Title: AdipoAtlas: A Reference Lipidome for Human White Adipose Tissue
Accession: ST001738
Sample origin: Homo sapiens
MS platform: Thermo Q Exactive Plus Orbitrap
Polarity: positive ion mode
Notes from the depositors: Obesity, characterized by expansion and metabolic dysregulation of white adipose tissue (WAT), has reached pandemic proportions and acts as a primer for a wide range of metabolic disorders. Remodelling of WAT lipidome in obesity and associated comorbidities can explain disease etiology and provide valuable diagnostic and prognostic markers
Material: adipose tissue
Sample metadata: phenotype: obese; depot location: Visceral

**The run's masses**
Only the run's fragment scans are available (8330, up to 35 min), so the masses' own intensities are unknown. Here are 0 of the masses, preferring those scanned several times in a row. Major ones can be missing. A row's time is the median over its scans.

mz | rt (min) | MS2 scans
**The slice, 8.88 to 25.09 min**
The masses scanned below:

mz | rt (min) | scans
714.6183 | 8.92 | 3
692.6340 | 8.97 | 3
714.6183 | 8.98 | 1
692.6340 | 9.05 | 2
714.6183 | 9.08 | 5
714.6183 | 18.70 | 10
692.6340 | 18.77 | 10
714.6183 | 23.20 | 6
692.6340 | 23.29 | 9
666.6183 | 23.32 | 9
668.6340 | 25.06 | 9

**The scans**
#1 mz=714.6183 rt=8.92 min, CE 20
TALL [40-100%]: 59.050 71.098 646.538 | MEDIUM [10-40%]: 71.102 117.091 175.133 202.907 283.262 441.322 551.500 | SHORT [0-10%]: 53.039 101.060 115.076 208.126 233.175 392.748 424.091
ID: Tentative composition C47H81NNaO2+. This ion alone may not settle the call. Some main peaks are unassigned, so the spectrum may be mixed.

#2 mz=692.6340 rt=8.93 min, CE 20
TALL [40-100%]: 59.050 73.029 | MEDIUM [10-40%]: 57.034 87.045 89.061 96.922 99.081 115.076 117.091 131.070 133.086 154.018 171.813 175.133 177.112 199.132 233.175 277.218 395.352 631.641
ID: Tentative composition C47H82NO2+.
Peak assignments: 57.034 C3H5O+; 59.050 C3H7O+; 73.029 C3H5O2+; 87.045 C4H7O2+; 99.081 C6H11O+; 115.076 C6H11O2+; 117.091 C6H13O2+; 277.218 C18H29O2+
Possible structures for C47H78O2 [M+NH4]+ (probability): CCCCCC=CCC=CCC=CCCCCC(=O)OC1CCC2(C)C(=CCC3C2CCC2(C)C(C(C)CCC(CC)C(C)C)CCC32)C1, p=0.06; CCCCCC=CCC=CCC=CCC=CCCCC(=O)OC1CCC2(C)C(CCC3C2CCC2(C)C(C(C)CCCC(C)C)CCC32)C1, p=0.05; none of these, p=0.89

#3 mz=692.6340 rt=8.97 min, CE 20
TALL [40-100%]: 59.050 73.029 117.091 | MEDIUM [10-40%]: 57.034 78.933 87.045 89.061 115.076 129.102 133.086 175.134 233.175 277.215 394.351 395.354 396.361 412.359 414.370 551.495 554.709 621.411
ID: Tentative composition C47H82NO2+.
Peak assignments: 57.034 C3H5O+; 59.050 C3H7O+; 73.029 C3H5O2+; 87.045 C4H7O2+; 115.076 C6H11O2+; 117.091 C6H13O2+; 277.215 C18H29O2+; 396.361 C28H46N+; 412.359 C28H46NO+; 414.370 C28H48NO+

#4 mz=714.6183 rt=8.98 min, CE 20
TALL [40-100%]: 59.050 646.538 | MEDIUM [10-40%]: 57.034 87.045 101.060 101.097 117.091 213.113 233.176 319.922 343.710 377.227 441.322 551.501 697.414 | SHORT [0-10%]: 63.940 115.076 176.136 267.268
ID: Tentative composition C47H81NNaO2+. This ion alone may not settle the call.
Peak assignments: 57.034 C3H5O+; 59.050 C3H7O+; 87.045 C4H7O2+; 101.060 C5H9O2+; 101.097 C6H13O+; 115.076 C6H11O2+; 117.091 C6H13O2+; 267.268 C18H35O+

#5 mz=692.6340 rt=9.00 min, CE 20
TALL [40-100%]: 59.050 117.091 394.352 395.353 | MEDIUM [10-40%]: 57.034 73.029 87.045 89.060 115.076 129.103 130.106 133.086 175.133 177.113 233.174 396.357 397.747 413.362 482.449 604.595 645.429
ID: Tentative composition C47H82NO2+.
Peak assignments: 57.034 C3H5O+; 59.050 C3H7O+; 73.029 C3H5O2+; 87.045 C4H7O2+; 115.076 C6H11O2+; 117.091 C6H13O2+

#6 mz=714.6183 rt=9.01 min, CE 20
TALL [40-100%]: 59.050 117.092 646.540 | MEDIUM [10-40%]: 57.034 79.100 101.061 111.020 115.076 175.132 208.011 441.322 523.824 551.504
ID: Tentative composition C47H81NNaO2+. This ion alone may not settle the call.
Peak assignments: 57.034 C3H5O+; 59.050 C3H7O+; 101.061 C5H9O2+; 115.076 C6H11O2+; 117.092 C6H13O2+

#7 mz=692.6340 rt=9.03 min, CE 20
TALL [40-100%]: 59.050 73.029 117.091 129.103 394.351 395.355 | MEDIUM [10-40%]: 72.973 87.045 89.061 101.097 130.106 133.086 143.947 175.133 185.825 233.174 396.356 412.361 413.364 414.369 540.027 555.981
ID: Tentative composition C47H82NO2+. This scan alone may not settle the call.
Peak assignments: 59.050 C3H7O+; 73.029 C3H5O2+; 87.045 C4H7O2+; 101.097 C6H13O+; 117.091 C6H13O2+; 412.361 C28H46NO+; 414.369 C28H48NO+

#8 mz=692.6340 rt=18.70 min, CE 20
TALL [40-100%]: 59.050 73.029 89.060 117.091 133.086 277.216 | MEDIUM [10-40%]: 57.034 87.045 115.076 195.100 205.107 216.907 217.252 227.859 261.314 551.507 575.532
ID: Tentative composition C47H82NO2+. This scan alone may not settle the call.
Peak assignments: 57.034 C3H5O+; 59.050 C3H7O+; 73.029 C3H5O2+; 87.045 C4H7O2+; 115.076 C6H11O2+; 117.091 C6H13O2+; 277.216 C18H29O2+

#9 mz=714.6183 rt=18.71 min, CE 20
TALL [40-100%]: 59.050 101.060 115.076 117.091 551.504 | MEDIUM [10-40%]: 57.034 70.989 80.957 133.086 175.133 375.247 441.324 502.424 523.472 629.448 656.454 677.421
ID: Tentative composition C47H81NNaO2+. This ion alone may not settle the call.
Peak assignments: 57.034 C3H5O+; 59.050 C3H7O+; 101.060 C5H9O2+; 115.076 C6H11O2+; 117.091 C6H13O2+

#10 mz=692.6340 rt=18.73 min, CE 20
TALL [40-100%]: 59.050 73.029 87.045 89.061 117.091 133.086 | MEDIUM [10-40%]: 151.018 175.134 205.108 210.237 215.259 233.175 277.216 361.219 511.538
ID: Tentative composition C47H82NO2+.
Peak assignments: 59.050 C3H7O+; 73.029 C3H5O2+; 87.045 C4H7O2+; 117.091 C6H13O2+; 277.216 C18H29O2+

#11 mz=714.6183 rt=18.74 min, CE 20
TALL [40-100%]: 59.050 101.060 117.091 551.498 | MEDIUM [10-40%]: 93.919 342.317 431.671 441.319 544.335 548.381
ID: Tentative composition C47H81NNaO2+. This ion alone may not settle the call.
Peak assignments: 59.050 C3H7O+; 101.060 C5H9O2+; 117.091 C6H13O2+; 342.317 C24H40N+

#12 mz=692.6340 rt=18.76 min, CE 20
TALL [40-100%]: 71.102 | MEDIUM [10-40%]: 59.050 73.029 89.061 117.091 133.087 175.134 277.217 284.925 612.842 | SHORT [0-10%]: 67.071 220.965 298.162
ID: Tentative composition C47H82NO2+. This scan alone may not settle the call. Some main peaks are unassigned, so the spectrum may be mixed.

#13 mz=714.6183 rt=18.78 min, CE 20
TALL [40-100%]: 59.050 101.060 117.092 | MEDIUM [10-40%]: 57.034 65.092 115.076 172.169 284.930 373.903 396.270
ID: Tentative composition C47H81NNaO2+. This ion alone may not settle the call.
Peak assignments: 57.034 C3H5O+; 59.050 C3H7O+; 101.060 C5H9O2+; 115.076 C6H11O2+; 117.092 C6H13O2+; 172.169 C10H22NO+

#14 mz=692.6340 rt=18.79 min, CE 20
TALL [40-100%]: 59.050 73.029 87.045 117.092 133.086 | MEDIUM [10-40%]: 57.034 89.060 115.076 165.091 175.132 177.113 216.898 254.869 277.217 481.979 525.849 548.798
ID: Tentative composition C47H82NO2+.
Peak assignments: 57.034 C3H5O+; 59.050 C3H7O+; 73.029 C3H5O2+; 87.045 C4H7O2+; 115.076 C6H11O2+; 117.092 C6H13O2+; 165.091 C10H13O2+; 277.217 C18H29O2+
Possible structures for C47H78O2 [M+NH4]+ (probability): CCCCCC=CCC=CCC=CCCCCC(=O)OC1CCC2(C)C(=CCC3C2CCC2(C)C(C(C)CCC(CC)C(C)C)CCC32)C1, p=0.06; CCCCCC=CCC=CCC=CCC=CCCCC(=O)OC1CCC2(C)C(CCC3C2CCC2(C)C(C(C)CCCC(C)C)CCC32)C1, p=0.05; none of these, p=0.89

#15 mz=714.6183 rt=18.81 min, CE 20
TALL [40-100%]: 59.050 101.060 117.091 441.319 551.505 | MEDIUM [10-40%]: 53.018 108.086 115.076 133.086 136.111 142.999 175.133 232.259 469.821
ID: Tentative composition C47H81NNaO2+. This ion alone may not settle the call.
Peak assignments: 59.050 C3H7O+; 101.060 C5H9O2+; 115.076 C6H11O2+; 117.091 C6H13O2+

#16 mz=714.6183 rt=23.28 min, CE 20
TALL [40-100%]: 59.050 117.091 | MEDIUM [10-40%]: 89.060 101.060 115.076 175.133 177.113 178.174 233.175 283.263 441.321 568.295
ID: Tentative composition C47H81NNaO2+. This ion alone may not settle the call.
Peak assignments: 59.050 C3H7O+; 101.060 C5H9O2+; 115.076 C6H11O2+; 117.091 C6H13O2+; 283.263 C18H35O2+

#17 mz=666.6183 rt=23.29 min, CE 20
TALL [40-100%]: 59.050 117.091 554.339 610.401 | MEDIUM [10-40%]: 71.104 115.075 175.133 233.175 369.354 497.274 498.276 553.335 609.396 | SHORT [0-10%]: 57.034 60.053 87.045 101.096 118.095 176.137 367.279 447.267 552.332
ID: Composition C45H80NO2+; not identified further. This scan alone may not settle the call. Some main peaks are unassigned, so the spectrum may be mixed.

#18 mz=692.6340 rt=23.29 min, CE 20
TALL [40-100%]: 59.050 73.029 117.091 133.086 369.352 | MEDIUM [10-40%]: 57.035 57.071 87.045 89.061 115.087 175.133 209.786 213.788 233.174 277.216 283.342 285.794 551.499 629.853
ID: Likely formula C47H78O2 ([M+NH4]+, ion C47H82NO2+).
Peak assignments: 57.035 C3H5O+; 57.071 C4H9+; 59.050 C3H7O+; 73.029 C3H5O2+; 87.045 C4H7O2+; 117.091 C6H13O2+; 277.216 C18H29O2+; 369.352 C27H45+

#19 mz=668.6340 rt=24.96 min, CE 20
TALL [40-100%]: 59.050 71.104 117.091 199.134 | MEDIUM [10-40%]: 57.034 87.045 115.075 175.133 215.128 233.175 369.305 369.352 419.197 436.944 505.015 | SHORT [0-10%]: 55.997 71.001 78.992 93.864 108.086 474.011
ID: Tentative composition C45H82NO2+. This scan alone may not settle the call.
Peak assignments: 57.034 C3H5O+; 59.050 C3H7O+; 87.045 C4H7O2+; 115.075 C6H11O2+; 117.091 C6H13O2+; 369.352 C27H45+

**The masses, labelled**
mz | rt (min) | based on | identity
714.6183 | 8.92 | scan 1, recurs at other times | tentatively C47H81NNaO2+ (the spectrum may be mixed) (perhaps background, or a peak's tail)
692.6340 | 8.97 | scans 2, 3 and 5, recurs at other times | tentatively C47H82NO2+ (perhaps background, or a peak's tail)
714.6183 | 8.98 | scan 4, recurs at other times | tentatively C47H81NNaO2+ (perhaps background, or a peak's tail)
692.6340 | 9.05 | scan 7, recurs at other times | tentatively C47H82NO2+ (perhaps background, or a peak's tail)
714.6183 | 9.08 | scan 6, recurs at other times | tentatively C47H81NNaO2+ (perhaps background, or a peak's tail)
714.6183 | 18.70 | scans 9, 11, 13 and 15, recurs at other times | tentatively C47H81NNaO2+ (perhaps background, or a peak's tail)
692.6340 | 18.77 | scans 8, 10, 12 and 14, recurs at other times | tentatively C47H82NO2+ (perhaps background, or a peak's tail)
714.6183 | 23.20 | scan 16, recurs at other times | tentatively C47H81NNaO2+ (perhaps background, or a peak's tail)
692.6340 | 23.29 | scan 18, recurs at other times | probably C47H78O2 [M+NH4]+ (perhaps background, or a peak's tail)
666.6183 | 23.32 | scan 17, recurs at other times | probably C45H80NO2+ (the spectrum may be mixed) (perhaps background, or a peak's tail)
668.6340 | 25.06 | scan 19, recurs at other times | tentatively C45H82NO2+ (perhaps background, or a peak's tail)